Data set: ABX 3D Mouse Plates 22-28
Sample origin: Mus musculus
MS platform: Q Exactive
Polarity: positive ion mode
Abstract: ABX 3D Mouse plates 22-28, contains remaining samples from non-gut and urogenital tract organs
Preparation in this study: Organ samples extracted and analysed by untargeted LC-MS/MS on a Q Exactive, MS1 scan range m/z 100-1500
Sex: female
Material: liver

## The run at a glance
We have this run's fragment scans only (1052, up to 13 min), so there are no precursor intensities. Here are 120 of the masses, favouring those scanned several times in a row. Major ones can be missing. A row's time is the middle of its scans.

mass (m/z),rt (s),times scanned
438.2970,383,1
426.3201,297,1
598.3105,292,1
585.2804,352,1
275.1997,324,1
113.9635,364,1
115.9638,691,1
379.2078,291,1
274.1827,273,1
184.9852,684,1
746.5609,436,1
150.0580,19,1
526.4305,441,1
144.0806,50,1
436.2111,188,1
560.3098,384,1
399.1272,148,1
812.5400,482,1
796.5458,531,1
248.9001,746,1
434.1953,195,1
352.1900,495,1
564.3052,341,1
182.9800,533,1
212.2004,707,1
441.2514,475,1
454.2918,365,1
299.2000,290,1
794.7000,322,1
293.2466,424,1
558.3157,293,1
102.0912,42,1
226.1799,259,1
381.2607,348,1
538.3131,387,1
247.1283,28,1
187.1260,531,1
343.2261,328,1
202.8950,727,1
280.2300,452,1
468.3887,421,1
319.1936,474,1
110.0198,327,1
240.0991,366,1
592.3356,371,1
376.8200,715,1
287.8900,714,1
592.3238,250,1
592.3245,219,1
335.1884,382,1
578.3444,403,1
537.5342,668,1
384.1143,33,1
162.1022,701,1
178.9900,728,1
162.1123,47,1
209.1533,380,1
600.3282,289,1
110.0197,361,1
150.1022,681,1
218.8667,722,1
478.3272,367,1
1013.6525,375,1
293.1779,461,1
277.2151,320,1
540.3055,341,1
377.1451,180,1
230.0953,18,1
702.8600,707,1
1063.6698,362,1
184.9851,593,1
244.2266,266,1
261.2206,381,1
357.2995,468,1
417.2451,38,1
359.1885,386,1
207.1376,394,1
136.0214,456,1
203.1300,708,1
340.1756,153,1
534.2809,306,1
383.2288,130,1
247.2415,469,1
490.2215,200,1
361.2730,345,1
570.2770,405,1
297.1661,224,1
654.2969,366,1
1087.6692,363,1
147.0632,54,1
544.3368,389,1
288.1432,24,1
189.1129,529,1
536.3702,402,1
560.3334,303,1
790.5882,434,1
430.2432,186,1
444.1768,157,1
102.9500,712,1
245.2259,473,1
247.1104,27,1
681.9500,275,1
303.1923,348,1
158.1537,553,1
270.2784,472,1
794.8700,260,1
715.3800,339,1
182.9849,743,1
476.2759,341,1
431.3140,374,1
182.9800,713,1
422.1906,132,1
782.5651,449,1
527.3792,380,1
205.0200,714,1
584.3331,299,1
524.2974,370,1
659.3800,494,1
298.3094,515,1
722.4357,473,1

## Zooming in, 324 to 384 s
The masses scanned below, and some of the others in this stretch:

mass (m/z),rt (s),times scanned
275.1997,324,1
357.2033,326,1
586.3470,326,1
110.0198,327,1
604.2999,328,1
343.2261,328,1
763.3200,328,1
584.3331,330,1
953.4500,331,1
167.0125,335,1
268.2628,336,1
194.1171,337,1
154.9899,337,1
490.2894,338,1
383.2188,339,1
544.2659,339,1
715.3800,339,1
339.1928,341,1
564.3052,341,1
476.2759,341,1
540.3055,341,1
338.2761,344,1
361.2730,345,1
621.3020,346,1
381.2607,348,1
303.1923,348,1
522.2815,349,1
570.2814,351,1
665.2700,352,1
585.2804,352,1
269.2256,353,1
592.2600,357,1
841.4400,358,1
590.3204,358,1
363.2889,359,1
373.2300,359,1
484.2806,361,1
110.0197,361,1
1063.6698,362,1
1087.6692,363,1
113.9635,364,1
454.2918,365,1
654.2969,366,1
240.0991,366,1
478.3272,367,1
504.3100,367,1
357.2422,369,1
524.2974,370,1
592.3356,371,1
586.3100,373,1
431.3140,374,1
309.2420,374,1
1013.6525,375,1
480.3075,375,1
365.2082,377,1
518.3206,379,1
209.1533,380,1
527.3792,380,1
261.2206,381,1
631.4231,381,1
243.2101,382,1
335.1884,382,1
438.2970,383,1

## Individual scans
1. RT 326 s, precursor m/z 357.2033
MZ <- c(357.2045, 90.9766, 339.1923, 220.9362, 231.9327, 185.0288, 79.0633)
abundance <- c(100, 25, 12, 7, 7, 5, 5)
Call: Ion formula probably C20H30NaO4+.

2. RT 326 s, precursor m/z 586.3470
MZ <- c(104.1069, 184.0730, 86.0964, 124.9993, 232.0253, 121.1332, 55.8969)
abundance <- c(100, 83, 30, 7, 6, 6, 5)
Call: Lipid PC 22:4 (C30H52NO8P, [M+H]+); chains and positions are not fixed. Confidence 0.95.
Assigned peaks:
- 86.0964 C5H12N+
- 104.1069 C5H14NO+
- 124.9993 C2H6O4P+
- 184.0730 C5H15NO4P+

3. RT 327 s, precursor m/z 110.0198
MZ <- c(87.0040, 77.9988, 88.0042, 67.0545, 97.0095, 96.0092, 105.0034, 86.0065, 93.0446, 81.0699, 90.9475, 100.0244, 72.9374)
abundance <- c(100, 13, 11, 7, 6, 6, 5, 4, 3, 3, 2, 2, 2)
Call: Likely inorganic or metal-containing ion. A better scan would help confirm this. Confidence 0.89.

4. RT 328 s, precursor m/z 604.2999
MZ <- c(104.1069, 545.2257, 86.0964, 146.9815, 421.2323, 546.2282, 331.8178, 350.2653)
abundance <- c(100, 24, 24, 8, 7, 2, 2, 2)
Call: Ion formula probably C30H48NNaO8P+. Another ion of the same compound would help confirm this. Confidence 0.71.
Assigned peaks:
- 86.0964 C5H12N+
- 104.1069 C5H14NO+
- 146.9815 C2H5NaO4P+
- 421.2323 C18H39NaO7P+
- 545.2257 C27H39NaO8P+ (loss of C3H9N)

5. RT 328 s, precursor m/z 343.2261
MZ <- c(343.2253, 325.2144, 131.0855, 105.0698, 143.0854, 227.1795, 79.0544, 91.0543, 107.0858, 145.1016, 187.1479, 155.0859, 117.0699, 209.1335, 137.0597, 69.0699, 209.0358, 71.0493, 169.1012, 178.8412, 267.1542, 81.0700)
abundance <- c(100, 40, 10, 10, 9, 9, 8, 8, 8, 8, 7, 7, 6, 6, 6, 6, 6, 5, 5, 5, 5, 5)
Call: Ion formula C22H31O3+; adduct and structure open. Confidence 1.00.
Assigned peaks:
- 69.0699 C5H9+
- 71.0493 C4H7O+
- 79.0544 C6H7+
- 81.0700 C6H9+
- 91.0543 C7H7+
- 105.0698 C8H9+
- 107.0858 C8H11+
- 117.0699 C9H9+
- 131.0855 C10H11+
- 137.0597 C8H9O2+
- 143.0854 C11H11+
- 145.1016 C11H13+
- 155.0859 C12H11+
- 169.1012 C13H13+
- 187.1479 C14H19+
- 227.1795 C17H23+
- 343.2253 C22H31O3+ precursor

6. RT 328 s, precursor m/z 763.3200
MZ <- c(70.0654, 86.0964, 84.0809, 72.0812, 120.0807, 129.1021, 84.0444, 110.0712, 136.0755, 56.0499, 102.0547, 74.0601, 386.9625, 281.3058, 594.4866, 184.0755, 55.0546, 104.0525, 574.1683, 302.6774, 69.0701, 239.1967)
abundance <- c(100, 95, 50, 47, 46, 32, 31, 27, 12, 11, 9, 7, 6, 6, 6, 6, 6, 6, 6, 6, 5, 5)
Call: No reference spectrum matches. No formula scored well. Small ions: 136.0755 C8H10NO+, 129.1021 C6H13N2O+, 120.0807 C8H10N+, 110.0712 C5H8N3+, 102.0547 C4H8NO2+, 86.0964 C5H12N+, 84.0809 C5H10N+, 84.0444 C4H6NO+, 74.0601 C3H8NO+, 72.0812 C4H10N+, 70.0654 C4H8N+, 69.0701 C5H9+, 56.0499 C3H6N+, 55.0546 C4H7+. Possible markers: 120.0807 (phenylalanine immonium), 110.0712 (histidine immonium), 84.0809 (lysine or pipecolate immonium).

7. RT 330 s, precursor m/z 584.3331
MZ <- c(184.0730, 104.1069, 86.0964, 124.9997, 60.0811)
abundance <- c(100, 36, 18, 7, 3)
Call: Tentatively the lipid LPC 22:6;O (C30H50NO8P, [M+H]+). Confidence 0.58.
Assigned peaks:
- 86.0964 C5H12N+
- 104.1069 C5H14NO+
- 124.9997 C2H6O4P+
- 184.0730 C5H15NO4P+

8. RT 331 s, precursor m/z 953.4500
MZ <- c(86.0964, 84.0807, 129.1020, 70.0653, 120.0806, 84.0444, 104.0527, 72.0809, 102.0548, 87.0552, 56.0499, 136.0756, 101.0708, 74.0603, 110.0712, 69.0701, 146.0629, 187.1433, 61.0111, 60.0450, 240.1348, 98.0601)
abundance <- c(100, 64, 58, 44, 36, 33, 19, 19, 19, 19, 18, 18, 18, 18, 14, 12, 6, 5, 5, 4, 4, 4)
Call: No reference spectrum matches. No formula scored well. Small ions: 136.0756 C8H10NO+, 129.1020 C6H13N2O+, 120.0806 C8H10N+, 110.0712 C5H8N3+, 102.0548 C4H8NO2+, 101.0708 C4H9N2O+, 87.0552 C3H7N2O+, 86.0964 C5H12N+, 84.0807 C5H10N+, 84.0444 C4H6NO+, 74.0603 C3H8NO+, 72.0809 C4H10N+, 70.0653 C4H8N+, 69.0701 C5H9+, 56.0499 C3H6N+. Possible markers: 136.0756 (tyrosine immonium), 120.0806 (phenylalanine immonium), 86.0964 (leucine or isoleucine immonium).

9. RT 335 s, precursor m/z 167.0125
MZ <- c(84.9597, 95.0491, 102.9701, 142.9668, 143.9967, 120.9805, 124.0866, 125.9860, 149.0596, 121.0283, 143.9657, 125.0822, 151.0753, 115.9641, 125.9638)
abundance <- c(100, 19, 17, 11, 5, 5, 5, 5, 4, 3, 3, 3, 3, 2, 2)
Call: Likely inorganic or metal-containing ion. Confidence 0.80.

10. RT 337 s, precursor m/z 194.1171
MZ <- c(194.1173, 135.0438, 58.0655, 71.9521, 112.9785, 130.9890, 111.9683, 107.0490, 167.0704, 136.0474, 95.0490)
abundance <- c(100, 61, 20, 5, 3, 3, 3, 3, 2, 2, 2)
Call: Likely formula C11H16NO2 ([M]+, ion C11H16NO2+). Confidence 0.80.
Assigned peaks:
- 58.0655 C3H8N+
- 107.0490 C7H7O+ (loss of C4H9NO)
- 135.0438 C8H7O2+ (loss of C3H9N)
- 194.1173 C11H16NO2+ precursor
Candidates for C11H16NO2 [M]+, with the chance of each:
- (4-carboxyphenyl)methyl-trimethylazanium, C[N+](C)(C)Cc1ccc(C(=O)O)cc1 48%
- (3-carboxyphenyl)methyl-trimethylazanium, C[N+](C)(C)Cc1cccc(C(=O)O)c1 3%
- not listed 49%

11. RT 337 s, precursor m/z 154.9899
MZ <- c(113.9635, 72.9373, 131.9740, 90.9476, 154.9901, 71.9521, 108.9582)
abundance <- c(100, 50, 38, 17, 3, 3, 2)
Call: Likely inorganic or metal-containing ion. Confidence 0.80.

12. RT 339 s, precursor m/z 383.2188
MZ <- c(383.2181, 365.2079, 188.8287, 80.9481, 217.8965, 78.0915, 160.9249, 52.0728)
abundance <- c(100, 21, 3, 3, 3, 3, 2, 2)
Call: Ion formula probably C22H32NaO4+. Confidence 0.82.
Assigned peaks:
- 365.2079 C22H30NaO3+ (loss of H2O)
- 383.2181 C22H32NaO4+ precursor

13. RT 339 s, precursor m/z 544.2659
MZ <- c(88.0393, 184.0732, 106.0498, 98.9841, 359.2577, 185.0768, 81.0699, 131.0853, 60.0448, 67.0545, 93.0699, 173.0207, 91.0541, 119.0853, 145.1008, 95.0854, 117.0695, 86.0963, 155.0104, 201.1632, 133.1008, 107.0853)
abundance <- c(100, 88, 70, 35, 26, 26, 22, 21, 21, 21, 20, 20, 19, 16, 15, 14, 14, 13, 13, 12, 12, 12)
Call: Probably LPS 20:5, C26H42NO9P, as [M+H]+. Confidence 0.72.
Assigned peaks:
- 60.0448 C2H6NO+
- 67.0545 C5H7+
- 81.0699 C6H9+
- 86.0963 C5H12N+
- 88.0393 C3H6NO2+
- 91.0541 C7H7+
- 93.0699 C7H9+
- 95.0854 C7H11+
- 98.9841 H4O4P+
- 106.0498 C3H8NO3+
- 107.0853 C8H11+
- 117.0695 C9H9+
- 119.0853 C9H11+
- 131.0853 C10H11+
- 133.1008 C10H13+
- 145.1008 C11H13+
- 155.0104 C3H8O5P+
- 173.0207 C3H10O6P+
- 184.0732 C5H15NO4P+
- 201.1632 C15H21+
- 359.2577 C23H35O3+

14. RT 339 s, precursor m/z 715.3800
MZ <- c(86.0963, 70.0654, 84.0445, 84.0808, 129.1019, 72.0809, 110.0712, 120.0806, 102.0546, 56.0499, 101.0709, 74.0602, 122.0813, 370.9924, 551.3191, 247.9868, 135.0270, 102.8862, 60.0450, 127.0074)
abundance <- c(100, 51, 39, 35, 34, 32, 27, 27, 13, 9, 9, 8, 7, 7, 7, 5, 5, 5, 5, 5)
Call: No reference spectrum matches. No formula scored well. Small ions: 129.1019 C6H13N2O+, 122.0813 C4H12NO3+, 120.0806 C8H10N+, 110.0712 C5H8N3+, 102.0546 C4H8NO2+, 101.0709 C4H9N2O+, 86.0963 C5H12N+, 84.0808 C5H10N+, 84.0445 C4H6NO+, 74.0602 C3H8NO+, 72.0809 C4H10N+, 70.0654 C4H8N+, 56.0499 C3H6N+. Possible markers: 120.0806 (phenylalanine immonium), 110.0712 (histidine immonium), 86.0963 (leucine or isoleucine immonium).

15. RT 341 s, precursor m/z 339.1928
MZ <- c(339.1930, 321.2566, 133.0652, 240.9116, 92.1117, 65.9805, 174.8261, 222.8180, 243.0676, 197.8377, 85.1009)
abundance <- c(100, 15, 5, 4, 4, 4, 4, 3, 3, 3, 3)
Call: Ion formula C20H28NaO3+; adduct and structure open. Another ion of the same compound would help confirm this.

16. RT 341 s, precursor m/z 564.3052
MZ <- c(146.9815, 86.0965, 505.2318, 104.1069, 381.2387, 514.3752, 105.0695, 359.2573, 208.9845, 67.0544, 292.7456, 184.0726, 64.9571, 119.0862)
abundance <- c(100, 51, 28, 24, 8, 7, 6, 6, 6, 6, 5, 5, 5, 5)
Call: Tentatively the lipid LPC 20:5 (C28H48NO7P, [M+Na]+). A better scan would help confirm this. Confidence 0.66.
Assigned peaks:
- 67.0544 C5H7+
- 86.0965 C5H12N+
- 104.1069 C5H14NO+
- 105.0695 C8H9+
- 119.0862 C9H11+
- 146.9815 C2H5NaO4P+
- 359.2573 C23H35O3+
- 505.2318 C25H39NaO7P+ (loss of C3H9N)

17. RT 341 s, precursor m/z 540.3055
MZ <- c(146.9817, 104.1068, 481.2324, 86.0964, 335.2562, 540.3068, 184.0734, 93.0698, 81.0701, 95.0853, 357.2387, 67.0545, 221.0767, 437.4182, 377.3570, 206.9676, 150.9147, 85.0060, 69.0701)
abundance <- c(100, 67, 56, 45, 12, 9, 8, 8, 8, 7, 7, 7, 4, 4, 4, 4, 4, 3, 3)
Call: Tentatively the lipid LPC 18:3 (C26H48NO7P, [M+Na]+). Confidence 0.64.
Assigned peaks:
- 67.0545 C5H7+
- 81.0701 C6H9+
- 86.0964 C5H12N+
- 93.0698 C7H9+
- 95.0853 C7H11+
- 104.1068 C5H14NO+
- 146.9817 C2H5NaO4P+
- 335.2562 C19H36NaO3+
- 481.2324 C23H39NaO7P+ (loss of C3H9N)
- 540.3068 C26H48NNaO7P+ precursor

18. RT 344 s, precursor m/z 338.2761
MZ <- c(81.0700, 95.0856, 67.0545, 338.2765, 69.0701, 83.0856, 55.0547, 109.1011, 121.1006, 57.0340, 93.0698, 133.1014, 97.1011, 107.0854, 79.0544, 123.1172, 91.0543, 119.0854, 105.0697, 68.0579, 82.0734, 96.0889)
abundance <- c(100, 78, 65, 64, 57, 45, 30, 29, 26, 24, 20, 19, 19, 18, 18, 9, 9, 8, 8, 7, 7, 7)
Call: Tentatively the lipid MG 18:2 (C21H38O4, [M+H-H2O]+). What was isolated is the M+1 isotope of that ion. Confidence 0.62.

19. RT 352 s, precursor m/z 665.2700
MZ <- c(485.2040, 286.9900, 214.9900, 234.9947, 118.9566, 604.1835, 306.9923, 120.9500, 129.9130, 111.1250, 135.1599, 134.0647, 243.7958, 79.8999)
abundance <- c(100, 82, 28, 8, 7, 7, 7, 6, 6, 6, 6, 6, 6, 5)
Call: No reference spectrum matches. Ranked ion formulas (unconfirmed): C30H46N2NaO11S+, score 0.22.

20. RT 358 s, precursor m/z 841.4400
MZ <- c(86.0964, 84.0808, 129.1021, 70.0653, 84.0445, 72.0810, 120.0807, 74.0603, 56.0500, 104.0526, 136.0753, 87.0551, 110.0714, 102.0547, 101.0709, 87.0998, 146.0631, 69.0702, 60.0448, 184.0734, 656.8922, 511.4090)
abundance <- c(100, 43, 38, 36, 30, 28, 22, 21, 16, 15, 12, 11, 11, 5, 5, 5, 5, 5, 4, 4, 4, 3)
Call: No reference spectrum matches. No formula scored well. Small ions: 136.0753 C8H10NO+, 129.1021 C6H13N2O+, 120.0807 C8H10N+, 110.0714 C5H8N3+, 102.0547 C4H8NO2+, 87.0551 C3H7N2O+, 86.0964 C5H12N+, 84.0808 C5H10N+, 84.0445 C4H6NO+, 74.0603 C3H8NO+, 72.0810 C4H10N+, 70.0653 C4H8N+, 56.0500 C3H6N+. Possible markers: 120.0807 (phenylalanine immonium), 84.0808 (lysine or pipecolate immonium), 84.0445 (glutamate or glutamine fragment).

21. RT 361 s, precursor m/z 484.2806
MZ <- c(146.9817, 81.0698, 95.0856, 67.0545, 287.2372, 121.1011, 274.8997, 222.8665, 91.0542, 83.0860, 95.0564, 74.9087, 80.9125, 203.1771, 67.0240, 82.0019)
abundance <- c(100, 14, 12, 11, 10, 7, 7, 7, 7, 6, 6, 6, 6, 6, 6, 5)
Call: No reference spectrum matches. No formula scored well. Small ions: 121.1011 C9H13+, 95.0856 C7H11+, 91.0542 C7H7+, 83.0860 C6H11+, 81.0698 C6H9+, 67.0545 C5H7+.

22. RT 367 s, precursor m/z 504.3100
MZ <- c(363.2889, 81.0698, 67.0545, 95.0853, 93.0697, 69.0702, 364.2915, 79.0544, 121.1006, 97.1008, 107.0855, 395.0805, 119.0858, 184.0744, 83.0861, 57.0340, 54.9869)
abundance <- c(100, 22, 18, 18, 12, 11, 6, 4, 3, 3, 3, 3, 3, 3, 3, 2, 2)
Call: Ion formula C25H47NO7P+; adduct and structure open. Confidence 1.00. Class: Glycerophospholipids.
Assigned peaks:
- 67.0545 C5H7+
- 69.0702 C5H9+
- 79.0544 C6H7+
- 81.0698 C6H9+
- 93.0697 C7H9+
- 95.0853 C7H11+
- 363.2889 C23H39O3+

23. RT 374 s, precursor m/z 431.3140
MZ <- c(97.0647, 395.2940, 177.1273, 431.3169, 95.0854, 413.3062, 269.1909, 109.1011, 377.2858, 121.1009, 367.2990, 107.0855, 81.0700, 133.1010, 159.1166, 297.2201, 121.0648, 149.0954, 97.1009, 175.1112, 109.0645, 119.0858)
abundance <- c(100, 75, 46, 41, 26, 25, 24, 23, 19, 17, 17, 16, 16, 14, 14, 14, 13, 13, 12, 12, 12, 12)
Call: Level 3: C27H42O4 | [M+H]+ | CC(CCCC(C)C1CCC2C3C(O)CC4=CC(=O)CCC4(C)C3CCC12C)C(=O)O or isomer The isomer CC(CCCC(C)C1CCC2C3C(O)C=C4CC(=O)CCC4(C)C3CCC12C)C(=O)O fits about as well.
Assigned peaks:
- 81.0700 C6H9+
- 95.0854 C7H11+
- 97.0647 C6H9O+
- 107.0855 C8H11+
- 109.1011 C8H13+
- 119.0858 C9H11+
- 121.1009 C9H13+
- 133.1010 C10H13+
- 149.0954 C10H13O+
- 159.1166 C12H15+
- 175.1112 C12H15O+
- 177.1273 C12H17O+
- 297.2201 C21H29O+
- 367.2990 C26H39O+ (loss of CH2O2 + H2O)
- 395.2940 C27H39O2+ (loss of 2 H2O)
- 431.3169 C27H43O4+ precursor

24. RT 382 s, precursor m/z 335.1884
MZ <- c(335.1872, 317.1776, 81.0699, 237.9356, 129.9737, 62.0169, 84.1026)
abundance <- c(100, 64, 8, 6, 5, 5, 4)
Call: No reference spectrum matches. No formula scored well. Neutral losses: H2O to 317.1776. Small ions: 81.0699 C6H9+.

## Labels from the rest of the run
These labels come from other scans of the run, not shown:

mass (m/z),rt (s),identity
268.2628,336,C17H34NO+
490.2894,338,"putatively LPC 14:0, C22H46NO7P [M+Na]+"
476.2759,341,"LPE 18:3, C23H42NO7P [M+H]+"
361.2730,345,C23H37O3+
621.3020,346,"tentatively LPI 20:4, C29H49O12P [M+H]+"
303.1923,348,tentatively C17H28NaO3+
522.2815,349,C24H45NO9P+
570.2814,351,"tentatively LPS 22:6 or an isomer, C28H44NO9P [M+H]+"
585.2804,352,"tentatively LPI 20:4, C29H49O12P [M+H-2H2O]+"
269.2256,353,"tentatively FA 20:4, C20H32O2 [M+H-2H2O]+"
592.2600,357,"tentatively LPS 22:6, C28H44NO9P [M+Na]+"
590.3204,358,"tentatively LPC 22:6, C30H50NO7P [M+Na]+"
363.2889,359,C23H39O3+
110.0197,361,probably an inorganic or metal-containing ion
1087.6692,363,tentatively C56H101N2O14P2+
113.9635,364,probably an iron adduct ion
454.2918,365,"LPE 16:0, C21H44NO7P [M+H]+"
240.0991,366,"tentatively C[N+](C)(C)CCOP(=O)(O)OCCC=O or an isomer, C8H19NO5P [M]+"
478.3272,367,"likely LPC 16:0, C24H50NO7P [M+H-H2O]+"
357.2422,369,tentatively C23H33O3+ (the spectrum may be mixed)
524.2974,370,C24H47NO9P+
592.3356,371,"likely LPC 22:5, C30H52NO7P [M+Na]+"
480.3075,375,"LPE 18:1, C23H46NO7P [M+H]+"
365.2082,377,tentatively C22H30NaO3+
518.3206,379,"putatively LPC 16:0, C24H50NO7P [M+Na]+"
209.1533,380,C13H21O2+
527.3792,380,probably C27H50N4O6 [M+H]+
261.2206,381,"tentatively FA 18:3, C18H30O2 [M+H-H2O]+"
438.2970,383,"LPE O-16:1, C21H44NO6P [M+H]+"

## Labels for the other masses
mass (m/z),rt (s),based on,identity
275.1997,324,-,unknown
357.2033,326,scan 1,tentatively C20H30NaO4+
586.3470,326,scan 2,"PC 22:4, C30H52NO8P [M+H]+"
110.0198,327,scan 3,probably an inorganic or metal-containing ion
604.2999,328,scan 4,tentatively C30H48NNaO8P+
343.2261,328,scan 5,C22H31O3+
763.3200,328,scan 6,unknown
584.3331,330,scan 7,"tentatively LPC 22:6;O, C30H50NO8P [M+H]+"
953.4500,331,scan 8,unknown
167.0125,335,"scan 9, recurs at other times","probably an inorganic or metal-containing ion (perhaps background, or a peak's tail)"
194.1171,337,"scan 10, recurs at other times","probably C11H16NO2 [M]+ (perhaps background, or a peak's tail)"
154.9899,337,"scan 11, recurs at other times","probably an inorganic or metal-containing ion (perhaps background, or a peak's tail)"
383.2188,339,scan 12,tentatively C22H32NaO4+
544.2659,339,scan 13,"likely LPS 20:5, C26H42NO9P [M+H]+"
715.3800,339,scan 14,unknown
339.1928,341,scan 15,probably C20H28NaO3+
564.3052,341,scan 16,"tentatively LPC 20:5, C28H48NO7P [M+Na]+"
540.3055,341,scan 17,"tentatively LPC 18:3, C26H48NO7P [M+Na]+"
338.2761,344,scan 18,perhaps an isotope peak of C21H37O3+
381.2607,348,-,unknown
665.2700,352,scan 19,unknown
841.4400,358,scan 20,unknown
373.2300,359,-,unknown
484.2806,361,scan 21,unknown
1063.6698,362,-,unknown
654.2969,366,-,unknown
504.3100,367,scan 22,C25H47NO7P+
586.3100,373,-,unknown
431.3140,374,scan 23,"tentatively CC(CCCC(C)C1CCC2C3C(O)CC4=CC(=O)CCC4(C)C3CCC12C)C(=O)O or an isomer, C27H42O4 [M+H]+"
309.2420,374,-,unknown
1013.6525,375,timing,probably [2M+Na]+ of the molecule that gives 518.3206 (putatively LPC 16:0)
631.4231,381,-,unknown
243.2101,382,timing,probably [M+H-2H2O]+ of the molecule that gives 261.2206 (tentatively FA 18:3)
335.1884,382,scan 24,unknown

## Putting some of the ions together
- At 379 s, 2 masses probably come from one molecule, putatively LPC 16:0 (C24H50NO7P): 518.3206 [M+Na]+ and 1013.6525 [2M+Na]+.
- At 381 s, 2 masses probably come from one molecule, tentatively FA 18:3 (C18H30O2): 261.2206 [M+H-H2O]+ and 243.2101 [M+H-2H2O]+.